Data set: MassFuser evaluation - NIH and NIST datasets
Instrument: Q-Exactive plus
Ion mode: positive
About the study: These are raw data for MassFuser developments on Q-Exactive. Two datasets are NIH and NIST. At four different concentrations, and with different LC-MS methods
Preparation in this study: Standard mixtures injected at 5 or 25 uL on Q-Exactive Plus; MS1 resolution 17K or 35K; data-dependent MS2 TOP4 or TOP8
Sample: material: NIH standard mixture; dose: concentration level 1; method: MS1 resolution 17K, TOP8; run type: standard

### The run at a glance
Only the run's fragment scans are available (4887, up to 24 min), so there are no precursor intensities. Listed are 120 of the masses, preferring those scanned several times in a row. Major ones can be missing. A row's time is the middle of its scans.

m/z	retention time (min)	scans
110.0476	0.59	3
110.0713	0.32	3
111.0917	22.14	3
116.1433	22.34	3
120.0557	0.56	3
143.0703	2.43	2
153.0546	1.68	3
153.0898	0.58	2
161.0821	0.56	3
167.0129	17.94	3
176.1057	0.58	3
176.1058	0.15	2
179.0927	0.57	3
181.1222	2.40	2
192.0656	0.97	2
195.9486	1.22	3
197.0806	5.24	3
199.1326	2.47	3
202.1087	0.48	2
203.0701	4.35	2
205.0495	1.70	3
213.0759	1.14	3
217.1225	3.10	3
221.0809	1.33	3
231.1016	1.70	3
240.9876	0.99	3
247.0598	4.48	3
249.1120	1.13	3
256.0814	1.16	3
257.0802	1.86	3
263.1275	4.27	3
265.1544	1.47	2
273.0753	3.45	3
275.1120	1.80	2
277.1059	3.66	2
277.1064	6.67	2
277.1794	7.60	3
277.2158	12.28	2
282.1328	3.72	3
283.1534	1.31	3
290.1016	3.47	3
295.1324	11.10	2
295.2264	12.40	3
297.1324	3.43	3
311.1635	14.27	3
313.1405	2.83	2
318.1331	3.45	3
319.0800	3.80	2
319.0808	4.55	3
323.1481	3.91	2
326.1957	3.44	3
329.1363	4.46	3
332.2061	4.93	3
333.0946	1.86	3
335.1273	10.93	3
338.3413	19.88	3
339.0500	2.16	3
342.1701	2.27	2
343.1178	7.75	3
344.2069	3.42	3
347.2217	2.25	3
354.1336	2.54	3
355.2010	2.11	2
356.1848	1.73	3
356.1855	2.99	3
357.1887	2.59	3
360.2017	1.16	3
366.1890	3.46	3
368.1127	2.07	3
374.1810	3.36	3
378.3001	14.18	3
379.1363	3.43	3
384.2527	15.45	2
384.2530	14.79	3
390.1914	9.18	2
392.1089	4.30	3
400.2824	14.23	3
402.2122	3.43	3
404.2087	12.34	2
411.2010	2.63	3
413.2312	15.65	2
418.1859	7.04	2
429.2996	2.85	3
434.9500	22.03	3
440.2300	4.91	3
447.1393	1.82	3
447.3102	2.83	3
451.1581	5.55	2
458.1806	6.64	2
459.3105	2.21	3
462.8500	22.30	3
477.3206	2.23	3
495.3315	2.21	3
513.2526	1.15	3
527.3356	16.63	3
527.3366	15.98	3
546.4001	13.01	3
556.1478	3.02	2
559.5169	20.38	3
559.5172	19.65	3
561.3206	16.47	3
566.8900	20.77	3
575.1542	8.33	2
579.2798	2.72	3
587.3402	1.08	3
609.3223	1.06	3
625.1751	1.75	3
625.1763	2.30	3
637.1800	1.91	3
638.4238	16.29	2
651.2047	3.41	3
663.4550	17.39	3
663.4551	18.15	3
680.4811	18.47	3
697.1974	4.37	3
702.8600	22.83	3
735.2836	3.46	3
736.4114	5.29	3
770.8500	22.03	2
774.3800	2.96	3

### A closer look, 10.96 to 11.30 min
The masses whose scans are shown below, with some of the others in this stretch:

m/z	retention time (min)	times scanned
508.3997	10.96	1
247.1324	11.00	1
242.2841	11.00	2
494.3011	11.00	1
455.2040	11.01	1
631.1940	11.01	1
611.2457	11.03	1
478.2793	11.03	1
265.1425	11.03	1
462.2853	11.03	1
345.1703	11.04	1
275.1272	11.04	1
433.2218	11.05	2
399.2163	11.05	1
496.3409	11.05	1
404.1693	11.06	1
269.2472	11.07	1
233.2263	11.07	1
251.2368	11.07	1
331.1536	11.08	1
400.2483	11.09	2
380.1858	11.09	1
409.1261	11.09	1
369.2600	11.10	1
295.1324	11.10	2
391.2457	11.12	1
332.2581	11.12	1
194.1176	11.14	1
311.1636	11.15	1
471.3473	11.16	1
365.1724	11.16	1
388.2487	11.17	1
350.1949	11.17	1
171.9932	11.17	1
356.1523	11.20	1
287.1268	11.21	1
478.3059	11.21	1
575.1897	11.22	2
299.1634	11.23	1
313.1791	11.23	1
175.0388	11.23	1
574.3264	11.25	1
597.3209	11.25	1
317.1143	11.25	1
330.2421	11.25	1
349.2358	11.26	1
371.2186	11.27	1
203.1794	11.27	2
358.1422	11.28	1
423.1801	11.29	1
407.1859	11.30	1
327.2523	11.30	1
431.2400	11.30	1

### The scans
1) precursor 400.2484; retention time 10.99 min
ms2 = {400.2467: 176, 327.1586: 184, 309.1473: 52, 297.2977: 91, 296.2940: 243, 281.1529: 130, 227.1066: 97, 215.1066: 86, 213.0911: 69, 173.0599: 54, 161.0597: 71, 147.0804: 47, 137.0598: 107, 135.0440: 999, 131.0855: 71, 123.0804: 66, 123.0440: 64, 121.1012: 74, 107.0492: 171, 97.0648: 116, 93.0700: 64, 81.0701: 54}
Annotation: The ion is C24H34NO4+. Likely class: Benzodioxoles.
Peak formulas, by exact mass: 81.0701 = C6H9+ | 93.0700 = C7H9+ | 97.0648 = C6H9O+ | 107.0492 = C7H7O+ | 121.1012 = C9H13+ | 123.0440 = C7H7O2+ | 123.0804 = C8H11O+ | 131.0855 = C10H11+ | 135.0440 = C8H7O2+ | 137.0598 = C8H9O2+ | 147.0804 = C10H11O+ | 161.0597 = C10H9O2+ | 173.0599 = C11H9O2+ | 213.0911 = C14H13O2+ | 215.1066 = C14H15O2+ | 227.1066 = C15H15O2+ | 281.1529 = C19H21O2+ | 327.1586 = C20H23O4+ loss of C4H11N | 400.2467 = precursor

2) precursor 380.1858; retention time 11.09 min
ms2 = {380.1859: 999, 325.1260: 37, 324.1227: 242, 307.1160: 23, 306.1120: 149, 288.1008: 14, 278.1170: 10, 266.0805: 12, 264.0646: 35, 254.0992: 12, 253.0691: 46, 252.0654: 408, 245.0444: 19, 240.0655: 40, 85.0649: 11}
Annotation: The ion is C23H26NO4+. Likely class: Quinolines and derivatives.
Peak formulas, by exact mass: 240.0655 = C14H10NO3+ | 252.0654 = C15H10NO3+ | 264.0646 = C16H10NO3+ | 306.1120 = C19H16NO3+ loss of C4H10O | 324.1227 = C19H18NO4+ loss of C4H8 | 380.1859 = precursor

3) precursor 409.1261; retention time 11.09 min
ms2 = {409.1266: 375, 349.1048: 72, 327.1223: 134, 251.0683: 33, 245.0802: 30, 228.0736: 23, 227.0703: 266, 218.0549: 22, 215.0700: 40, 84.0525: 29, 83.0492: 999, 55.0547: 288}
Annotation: Ion C21H22NaO7+, likely [M+Na]+ of C21H22O7; structure open. Likely class: Coumarins and derivatives.
Peak formulas, by exact mass: 55.0547 = C4H7+ | 83.0492 = C5H7O+ | 227.0703 = C14H11O3+ | 327.1223 = C19H19O5+ loss of C2H3NaO2 | 349.1048 = C19H18NaO5+ loss of C2H4O2 | 409.1266 = precursor
Candidates for C21H22O7 [M+Na]+, with the chance of each: 0.27 CC=C(C)C(=O)OC1C(OC(C)=O)c2c(ccc3ccc(=O)oc23)OC1(C)C | 0.22 Samidin, CC(=O)OC1c2c(ccc3ccc(=O)oc23)OC(C)(C)C1OC(=O)C=C(C)C | 0.05 CC=C(C)C(=O)OC1C(=O)Oc2c(ccc3c2C=CC(C)(C)O3)C1OC(C)=O | 0.04 Isosamidin, CC(=O)OC1C(OC(=O)C=C(C)C)c2c(ccc3ccc(=O)oc23)OC1(C)C | 0.42 something else

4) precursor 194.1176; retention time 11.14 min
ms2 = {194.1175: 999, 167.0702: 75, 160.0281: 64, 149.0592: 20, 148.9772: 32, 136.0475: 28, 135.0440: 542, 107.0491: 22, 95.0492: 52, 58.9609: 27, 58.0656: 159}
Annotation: Tentatively (4-carboxyphenyl)methyl-trimethylazanium, C[N+](C)(C)Cc1ccc(C(=O)O)cc1 (C11H16NO2, [M]+).
Peak formulas, by exact mass: 58.0656 = C3H8N+ | 95.0492 = C6H7O+ loss of C5H9NO | 107.0491 = C7H7O+ loss of C4H9NO | 135.0440 = C8H7O2+ loss of C3H9N | 194.1175 = precursor
Candidates for C11H16NO2 [M]+, with the chance of each: 0.54 (4-carboxyphenyl)methyl-trimethylazanium, C[N+](C)(C)Cc1ccc(C(=O)O)cc1 | 0.06 (3-carboxyphenyl)methyl-trimethylazanium, C[N+](C)(C)Cc1cccc(C(=O)O)c1 | 0.40 something else

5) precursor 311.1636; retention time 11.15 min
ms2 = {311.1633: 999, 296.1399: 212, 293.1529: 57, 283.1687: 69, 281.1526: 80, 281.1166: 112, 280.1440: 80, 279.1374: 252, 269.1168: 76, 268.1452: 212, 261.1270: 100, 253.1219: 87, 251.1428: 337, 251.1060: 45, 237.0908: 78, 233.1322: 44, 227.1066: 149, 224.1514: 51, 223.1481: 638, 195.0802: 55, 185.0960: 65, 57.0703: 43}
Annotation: The ion is C20H23O3+.
Peak formulas, by exact mass: 57.0703 = C4H9+ | 185.0960 = C13H13O+ | 195.0802 = C14H11O+ | 223.1481 = C17H19+ loss of C3H4O3 | 227.1066 = C15H15O2+ loss of C5H8O | 233.1322 = C18H17+ loss of C2H6O3 | 237.0908 = C16H13O2+ loss of C4H10O | 251.1060 = C17H15O2+ loss of C3H8O | 251.1428 = C18H19O+ loss of C2H4O2 | 253.1219 = C17H17O2+ loss of C3H6O | 261.1270 = C19H17O+ | 268.1452 = C18H20O2+• | 269.1168 = C17H17O3+ loss of C3H6 | 279.1374 = C19H19O2+ loss of CH4O | 281.1166 = C18H17O3+ loss of C2H6 | 281.1526 = C19H21O2+ loss of CH2O | 283.1687 = C19H23O2+ loss of CO | 293.1529 = C20H21O2+ loss of H2O | 296.1399 = C19H20O3+• | 311.1633 = precursor

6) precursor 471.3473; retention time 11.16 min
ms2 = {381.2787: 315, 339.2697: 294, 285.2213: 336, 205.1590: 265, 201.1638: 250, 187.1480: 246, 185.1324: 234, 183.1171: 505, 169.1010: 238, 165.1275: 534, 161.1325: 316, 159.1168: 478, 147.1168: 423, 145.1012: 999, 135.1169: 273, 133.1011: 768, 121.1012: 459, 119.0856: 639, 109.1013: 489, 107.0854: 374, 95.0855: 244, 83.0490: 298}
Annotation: The ion is C30H47O4+.
Peak formulas, by exact mass: 83.0490 = C5H7O+ | 95.0855 = C7H11+ | 107.0854 = C8H11+ | 109.1013 = C8H13+ | 119.0856 = C9H11+ | 121.1012 = C9H13+ | 133.1011 = C10H13+ | 135.1169 = C10H15+ | 145.1012 = C11H13+ | 147.1168 = C11H15+ | 159.1168 = C12H15+ | 161.1325 = C12H17+ | 165.1275 = C11H17O+ | 169.1010 = C13H13+ | 183.1171 = C14H15+ | 185.1324 = C14H17+ | 187.1480 = C14H19+ | 201.1638 = C15H21+ | 205.1590 = C14H21O+ | 285.2213 = C20H29O+ | 339.2697 = C24H35O+ | 381.2787 = C26H37O2+ loss of C4H10O2

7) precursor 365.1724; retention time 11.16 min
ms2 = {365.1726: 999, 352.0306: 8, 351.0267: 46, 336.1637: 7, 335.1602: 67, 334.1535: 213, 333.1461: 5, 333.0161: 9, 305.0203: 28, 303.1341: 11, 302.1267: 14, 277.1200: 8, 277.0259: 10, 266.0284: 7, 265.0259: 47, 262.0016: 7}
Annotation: Candidate ion formulas, none certain: C16H30O7P+ 0.21. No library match.

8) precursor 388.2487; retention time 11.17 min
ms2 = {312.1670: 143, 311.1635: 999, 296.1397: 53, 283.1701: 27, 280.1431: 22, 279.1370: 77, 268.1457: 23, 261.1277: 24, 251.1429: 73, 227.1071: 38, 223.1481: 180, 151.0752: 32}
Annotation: Candidate ion formulas, none certain: C23H34NO4+ 0.62. If C23H34NO4+: peaks explained: 311.1635 C20H23O3+, 223.1481 C17H19+. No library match.

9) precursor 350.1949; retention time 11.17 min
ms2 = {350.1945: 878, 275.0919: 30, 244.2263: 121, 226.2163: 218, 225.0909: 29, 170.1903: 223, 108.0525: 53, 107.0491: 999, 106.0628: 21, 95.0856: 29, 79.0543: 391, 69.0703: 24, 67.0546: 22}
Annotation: Small ions: 170.1903 C11H24N+, 79.0543 C6H7+. Candidate ion formulas, none certain: C19H28NO5+ 0.27. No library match.

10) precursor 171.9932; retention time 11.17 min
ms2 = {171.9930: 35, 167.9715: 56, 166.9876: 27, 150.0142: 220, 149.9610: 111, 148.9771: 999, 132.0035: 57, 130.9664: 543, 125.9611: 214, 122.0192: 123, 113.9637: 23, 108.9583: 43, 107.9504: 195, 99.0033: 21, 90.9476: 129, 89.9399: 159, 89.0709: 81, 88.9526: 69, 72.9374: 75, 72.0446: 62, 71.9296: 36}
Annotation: Reads as inorganic or metal-containing ion.

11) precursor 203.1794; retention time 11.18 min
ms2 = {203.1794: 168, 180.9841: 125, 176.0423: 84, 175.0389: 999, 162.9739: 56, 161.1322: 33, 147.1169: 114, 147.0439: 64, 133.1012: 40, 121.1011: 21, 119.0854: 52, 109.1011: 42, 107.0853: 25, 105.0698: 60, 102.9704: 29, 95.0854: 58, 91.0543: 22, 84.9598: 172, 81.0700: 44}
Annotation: The ion is C15H23+. A better scan would help confirm this. Some main peaks are unassigned, so the spectrum may be mixed.

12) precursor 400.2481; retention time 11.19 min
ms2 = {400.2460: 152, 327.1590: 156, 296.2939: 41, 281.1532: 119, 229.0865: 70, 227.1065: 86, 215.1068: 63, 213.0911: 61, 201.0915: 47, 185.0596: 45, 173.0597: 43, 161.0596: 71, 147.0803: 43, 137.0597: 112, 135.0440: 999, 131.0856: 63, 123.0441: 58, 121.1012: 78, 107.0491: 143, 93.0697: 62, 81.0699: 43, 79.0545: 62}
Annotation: The ion is C24H34NO4+. Likely class: Benzodioxoles.
Peak formulas, by exact mass: 79.0545 = C6H7+ | 81.0699 = C6H9+ | 93.0697 = C7H9+ | 107.0491 = C7H7O+ | 121.1012 = C9H13+ | 123.0441 = C7H7O2+ | 131.0856 = C10H11+ | 135.0440 = C8H7O2+ | 137.0597 = C8H9O2+ | 147.0803 = C10H11O+ | 161.0596 = C10H9O2+ | 173.0597 = C11H9O2+ | 185.0596 = C12H9O2+ | 201.0915 = C13H13O2+ | 213.0911 = C14H13O2+ | 215.1068 = C14H15O2+ | 227.1065 = C15H15O2+ | 229.0865 = C14H13O3+ | 281.1532 = C19H21O2+ | 327.1590 = C20H23O4+ loss of C4H11N | 400.2460 = precursor

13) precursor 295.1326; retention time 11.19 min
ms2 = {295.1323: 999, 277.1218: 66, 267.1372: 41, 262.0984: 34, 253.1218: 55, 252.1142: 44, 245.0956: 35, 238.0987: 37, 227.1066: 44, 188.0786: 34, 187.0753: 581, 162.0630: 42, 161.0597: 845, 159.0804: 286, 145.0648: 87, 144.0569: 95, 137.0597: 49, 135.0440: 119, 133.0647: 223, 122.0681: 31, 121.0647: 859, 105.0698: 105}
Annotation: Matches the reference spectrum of 1,5-bis(4-methoxyphenyl)penta-1,4-dien-3-one. Formula C19H18O3, ion [M+H]+, structure COc1ccc(C=CC(=O)C=Cc2ccc(OC)cc2)cc1.
Peak formulas, by exact mass: 105.0698 = C8H9+ | 121.0647 = C8H9O+ | 133.0647 = C9H9O+ | 135.0440 = C8H7O2+ | 137.0597 = C8H9O2+ | 144.0569 = C10H8O+• | 145.0648 = C10H9O+ | 159.0804 = C11H11O+ | 161.0597 = C10H9O2+ | 187.0753 = C12H11O2+ | 227.1066 = C15H15O2+ loss of C4H4O | 245.0956 = C18H13O+ | 253.1218 = C17H17O2+ loss of C2H2O | 267.1372 = C18H19O2+ loss of CO | 277.1218 = C19H17O2+ loss of H2O | 295.1323 = precursor

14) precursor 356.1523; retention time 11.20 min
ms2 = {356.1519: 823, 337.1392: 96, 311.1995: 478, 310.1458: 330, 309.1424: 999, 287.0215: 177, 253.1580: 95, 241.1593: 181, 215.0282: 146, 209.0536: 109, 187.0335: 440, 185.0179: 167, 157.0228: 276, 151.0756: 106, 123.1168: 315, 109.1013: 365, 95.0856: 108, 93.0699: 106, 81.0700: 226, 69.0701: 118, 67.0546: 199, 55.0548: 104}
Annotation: Small ions: 123.1168 C9H15+, 109.1013 C8H13+, 95.0856 C7H11+, 93.0699 C7H9+, 81.0700 C6H9+, 69.0701 C5H9+, 67.0546 C5H7+, 55.0548 C4H7+. No formula scored well. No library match.

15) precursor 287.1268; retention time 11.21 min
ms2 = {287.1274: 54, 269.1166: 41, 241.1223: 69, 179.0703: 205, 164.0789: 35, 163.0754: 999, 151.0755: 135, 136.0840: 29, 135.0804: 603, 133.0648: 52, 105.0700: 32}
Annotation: Ion C17H19O4+, likely [M+H]+ of C17H18O4; structure open. Likely class: Stilbenes.
Peak formulas, by exact mass: 133.0648 = C9H9O+ | 135.0804 = C9H11O+ | 151.0755 = C9H11O2+ | 163.0754 = C10H11O2+ | 179.0703 = C10H11O3+ | 241.1223 = C16H17O2+ loss of CH2O2 | 269.1166 = C17H17O3+ loss of H2O | 287.1274 = precursor
Candidates for C17H18O4 [M+H]+, with the chance of each: 0.49 COc1ccc(C(C)C(=O)c2ccc(OC)cc2O)cc1 | 0.51 something else

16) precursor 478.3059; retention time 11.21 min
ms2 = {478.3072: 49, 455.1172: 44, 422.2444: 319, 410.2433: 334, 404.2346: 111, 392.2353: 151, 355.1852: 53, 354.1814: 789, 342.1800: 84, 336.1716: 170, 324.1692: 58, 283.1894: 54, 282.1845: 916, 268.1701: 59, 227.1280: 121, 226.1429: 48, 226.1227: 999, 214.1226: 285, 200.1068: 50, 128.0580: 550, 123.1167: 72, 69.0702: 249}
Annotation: Ion C29H40N3O3+, likely [M+H]+ of C29H39N3O3; structure open.
Peak formulas, by exact mass: 69.0702 = C5H9+ | 123.1167 = C9H15+ | 200.1068 = C13H14NO+ | 214.1226 = C14H16NO+ | 226.1227 = C15H16NO+ | 226.1429 = C12H20NO3+ | 268.1701 = C18H22NO+ | 282.1845 = C19H24NO+ | 324.1692 = C19H22N3O2+ | 336.1716 = C20H22N3O2+ | 342.1800 = C19H24N3O3+ | 354.1814 = C20H24N3O3+ | 410.2433 = C24H32N3O3+ loss of C5H8 | 422.2444 = C25H32N3O3+ loss of C4H8 | 478.3072 = precursor

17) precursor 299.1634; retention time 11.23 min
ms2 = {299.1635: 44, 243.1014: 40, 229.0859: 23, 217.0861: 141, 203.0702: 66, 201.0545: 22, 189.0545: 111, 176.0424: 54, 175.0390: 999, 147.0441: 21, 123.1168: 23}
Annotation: The ion is C19H23O3+. Likely class: Prenol lipids.
Peak formulas, by exact mass: 175.0390 = C10H7O3+ | 189.0545 = C11H9O3+ | 203.0702 = C12H11O3+ loss of C7H12 | 217.0861 = C13H13O3+ loss of C6H10 | 243.1014 = C15H15O3+ loss of C4H8 | 299.1635 = precursor

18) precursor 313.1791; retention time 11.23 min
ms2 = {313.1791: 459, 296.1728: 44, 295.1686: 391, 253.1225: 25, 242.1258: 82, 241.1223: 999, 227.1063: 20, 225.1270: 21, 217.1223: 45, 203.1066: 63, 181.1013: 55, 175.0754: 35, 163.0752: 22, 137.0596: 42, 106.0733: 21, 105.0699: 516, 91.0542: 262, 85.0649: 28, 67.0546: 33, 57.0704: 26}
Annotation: The ion is C20H25O3+. Likely class: Stilbenes.
Peak formulas, by exact mass: 91.0542 = C7H7+ | 105.0699 = C8H9+ | 137.0596 = C8H9O2+ | 181.1013 = C14H13+ | 203.1066 = C13H15O2+ | 217.1223 = C14H17O2+ loss of C6H8O | 241.1223 = C16H17O2+ loss of C4H8O | 295.1686 = C20H23O2+ loss of H2O | 313.1791 = precursor

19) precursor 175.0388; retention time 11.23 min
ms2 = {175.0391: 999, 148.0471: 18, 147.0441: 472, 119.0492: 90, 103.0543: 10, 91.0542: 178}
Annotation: The ion is C10H7O3+.
Peak formulas, by exact mass: 91.0542 = C7H7+ loss of C3O3 | 119.0492 = C8H7O+ loss of C2O2 | 147.0441 = C9H7O2+ loss of CO | 175.0391 = precursor

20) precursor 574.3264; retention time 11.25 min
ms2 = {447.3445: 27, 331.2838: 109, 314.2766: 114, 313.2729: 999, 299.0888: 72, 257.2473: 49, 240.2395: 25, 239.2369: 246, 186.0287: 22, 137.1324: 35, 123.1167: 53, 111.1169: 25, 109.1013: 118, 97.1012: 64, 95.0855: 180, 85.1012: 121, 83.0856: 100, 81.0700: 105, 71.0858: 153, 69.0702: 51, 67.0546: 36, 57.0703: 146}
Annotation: Tentatively the lipid SQMG 16:0 (C25H48O11S, [M+NH4]+).
Peak formulas, by exact mass: 57.0703 = C4H9+ | 69.0702 = C5H9+ | 71.0858 = C5H11+ | 81.0700 = C6H9+ | 83.0856 = C6H11+ | 85.1012 = C6H13+ | 95.0855 = C7H11+ | 97.1012 = C7H13+ | 109.1013 = C8H13+ | 123.1167 = C9H15+ | 239.2369 = C16H31O+ | 257.2473 = C16H33O2+ | 313.2729 = C19H37O3+ | 331.2838 = C19H39O4+

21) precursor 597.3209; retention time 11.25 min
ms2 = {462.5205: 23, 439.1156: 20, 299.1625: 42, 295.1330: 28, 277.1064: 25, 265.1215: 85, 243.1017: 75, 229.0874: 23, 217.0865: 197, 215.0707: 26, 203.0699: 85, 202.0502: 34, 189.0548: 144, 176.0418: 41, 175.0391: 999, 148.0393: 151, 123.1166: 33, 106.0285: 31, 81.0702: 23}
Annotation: Ion C38H45O6+, likely [2M+H]+ of C19H22O3; structure open. This ion alone may not settle the call.
Peak formulas, by exact mass: 175.0391 = C10H7O3+ | 189.0548 = C11H9O3+ | 203.0699 = C12H11O3+ | 217.0865 = C13H13O3+ | 243.1017 = C15H15O3+ | 265.1215 = C18H17O2+ | 299.1625 = C19H23O3+

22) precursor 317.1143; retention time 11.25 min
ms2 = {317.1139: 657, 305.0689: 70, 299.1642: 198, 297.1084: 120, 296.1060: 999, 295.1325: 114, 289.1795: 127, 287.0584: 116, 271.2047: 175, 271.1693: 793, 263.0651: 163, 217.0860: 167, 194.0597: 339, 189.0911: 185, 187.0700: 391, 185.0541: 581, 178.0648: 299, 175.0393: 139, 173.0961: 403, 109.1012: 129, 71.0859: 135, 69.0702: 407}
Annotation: The ion is C19H18NaO3+. This ion alone may not settle the call. Some main peaks are unassigned, so the spectrum may be mixed.

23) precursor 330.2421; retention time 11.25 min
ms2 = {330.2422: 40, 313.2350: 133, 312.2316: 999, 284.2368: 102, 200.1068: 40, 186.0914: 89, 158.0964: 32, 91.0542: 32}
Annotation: The ion is C21H32NO2+.
Peak formulas, by exact mass: 186.0914 = C12H12NO+ | 200.1068 = C13H14NO+ | 284.2368 = C20H30N+ loss of CH2O2 | 312.2316 = C21H30NO+ loss of H2O | 330.2422 = precursor

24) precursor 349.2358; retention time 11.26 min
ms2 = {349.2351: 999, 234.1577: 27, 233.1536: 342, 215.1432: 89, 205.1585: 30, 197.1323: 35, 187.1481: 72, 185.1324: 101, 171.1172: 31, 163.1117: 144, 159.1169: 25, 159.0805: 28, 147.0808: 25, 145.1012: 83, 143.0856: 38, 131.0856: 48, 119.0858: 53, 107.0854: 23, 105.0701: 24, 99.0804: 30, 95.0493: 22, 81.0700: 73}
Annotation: The ion is C21H33O4+.
Peak formulas, by exact mass: 81.0700 = C6H9+ | 95.0493 = C6H7O+ | 99.0804 = C6H11O+ | 105.0701 = C8H9+ | 107.0854 = C8H11+ | 119.0858 = C9H11+ | 131.0856 = C10H11+ | 143.0856 = C11H11+ | 145.1012 = C11H13+ | 147.0808 = C10H11O+ | 159.0805 = C11H11O+ | 159.1169 = C12H15+ | 163.1117 = C11H15O+ | 171.1172 = C13H15+ | 185.1324 = C14H17+ | 187.1481 = C14H19+ | 205.1585 = C14H21O+ | 215.1432 = C15H19O+ | 233.1536 = C15H21O2+ | 349.2351 = precursor
Candidates, with the chance of each: 0.07 CCCCCC(=O)OC1C=C(CO)C(O)(CO)C2(C)C(O)CCC(C)(C)C12 as [M+H-2H2O]+ | 0.04 Nanangenine F, CCCCCC(=O)OC1C=C(C)C(O)(C=O)C2(C)C(O)CCC(C)(C)C12 as [M+H-H2O]+ | 0.04 C=C(C(=O)O)C1CC(OC(=O)CC(C)CC)C2(C)CCCC(=C)C2C1 as [M+H]+ | 0.85 something else

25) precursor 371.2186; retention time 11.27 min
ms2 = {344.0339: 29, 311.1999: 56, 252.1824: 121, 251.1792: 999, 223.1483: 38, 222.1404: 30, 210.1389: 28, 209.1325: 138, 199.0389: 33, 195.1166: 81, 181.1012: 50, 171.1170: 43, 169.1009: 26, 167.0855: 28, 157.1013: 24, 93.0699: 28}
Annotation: The ion is C23H31O4+. Likely class: Prenol lipids.
Peak formulas, by exact mass: 171.1170 = C13H15+ | 181.1012 = C14H13+ | 195.1166 = C15H15+ | 209.1325 = C16H17+ | 251.1792 = C19H23+ | 311.1999 = C21H27O2+ loss of C2H4O2

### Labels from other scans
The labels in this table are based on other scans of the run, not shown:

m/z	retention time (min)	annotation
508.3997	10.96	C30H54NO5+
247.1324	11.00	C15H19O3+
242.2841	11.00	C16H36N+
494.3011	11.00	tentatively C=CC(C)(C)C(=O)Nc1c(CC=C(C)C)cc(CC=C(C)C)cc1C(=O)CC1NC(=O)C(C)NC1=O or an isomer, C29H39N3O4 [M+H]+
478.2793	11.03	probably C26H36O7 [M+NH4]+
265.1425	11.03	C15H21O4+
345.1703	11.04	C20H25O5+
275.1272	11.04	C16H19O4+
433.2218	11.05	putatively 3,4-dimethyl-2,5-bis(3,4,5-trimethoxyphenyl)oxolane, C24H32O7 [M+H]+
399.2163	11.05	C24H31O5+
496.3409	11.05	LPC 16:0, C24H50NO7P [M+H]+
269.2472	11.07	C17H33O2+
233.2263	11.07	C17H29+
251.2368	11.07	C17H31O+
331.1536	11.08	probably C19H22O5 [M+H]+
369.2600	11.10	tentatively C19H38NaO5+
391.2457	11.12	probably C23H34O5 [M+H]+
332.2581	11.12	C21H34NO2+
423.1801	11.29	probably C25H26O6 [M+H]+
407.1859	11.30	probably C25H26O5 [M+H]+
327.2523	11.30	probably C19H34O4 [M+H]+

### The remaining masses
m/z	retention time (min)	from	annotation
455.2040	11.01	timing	probably [M+Na]+ of the molecule that gives 433.2218 (C24H32O7)
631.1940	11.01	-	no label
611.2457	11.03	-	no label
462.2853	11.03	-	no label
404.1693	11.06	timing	probably [M+NH4]+ of the molecule that gives 409.1261 (C21H22O7)
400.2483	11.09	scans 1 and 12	C24H34NO4+
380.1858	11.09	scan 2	C23H26NO4+
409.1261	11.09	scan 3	probably C21H22O7 [M+Na]+
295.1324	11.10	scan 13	putatively 1,5-bis(4-methoxyphenyl)penta-1,4-dien-3-one, C19H18O3 [M+H]+
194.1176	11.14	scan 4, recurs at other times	tentatively (4-carboxyphenyl)methyl-trimethylazanium, C11H16NO2 [M]+, usually a lab contaminant (perhaps background, or a peak's tail)
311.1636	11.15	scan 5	C20H23O3+
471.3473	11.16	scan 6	C30H47O4+
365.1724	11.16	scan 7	no label
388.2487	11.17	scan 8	no label
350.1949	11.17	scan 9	no label
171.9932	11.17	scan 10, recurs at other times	probably an inorganic or metal-containing ion (perhaps background, or a peak's tail)
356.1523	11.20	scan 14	no label
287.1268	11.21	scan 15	probably C17H18O4 [M+H]+
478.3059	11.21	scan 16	probably C29H39N3O3 [M+H]+
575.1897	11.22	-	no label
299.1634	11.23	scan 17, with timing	probably [M+H]+ of the molecule that gives 597.3209 (C19H22O3)
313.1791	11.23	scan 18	C20H25O3+
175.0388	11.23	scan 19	C10H7O3+
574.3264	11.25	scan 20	tentatively SQMG 16:0, C25H48O11S [M+NH4]+
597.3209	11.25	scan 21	probably C19H22O3 [2M+H]+
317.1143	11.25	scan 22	probably C19H18NaO3+ (the spectrum may be mixed)
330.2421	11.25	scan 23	C21H32NO2+
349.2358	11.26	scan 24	C21H33O4+
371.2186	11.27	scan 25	C23H31O4+
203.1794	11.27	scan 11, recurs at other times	probably C15H23+ (the spectrum may be mixed) (perhaps background, or a peak's tail)
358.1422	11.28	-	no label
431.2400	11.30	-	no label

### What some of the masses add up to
- At 11.05 min, 2 masses probably come from one molecule, putatively 3,4-dimethyl-2,5-bis(3,4,5-trimethoxyphenyl)oxolane (C24H32O7): 433.2218 [M+H]+ and 455.2040 [M+Na]+.
- At 11.09 min, 2 masses probably come from one molecule, C21H22O7: 409.1261 [M+Na]+ and 404.1693 [M+NH4]+.
- At 11.25 min, 2 masses probably come from one molecule, C19H22O3: 597.3209 [2M+H]+ and 299.1634 [M+H]+.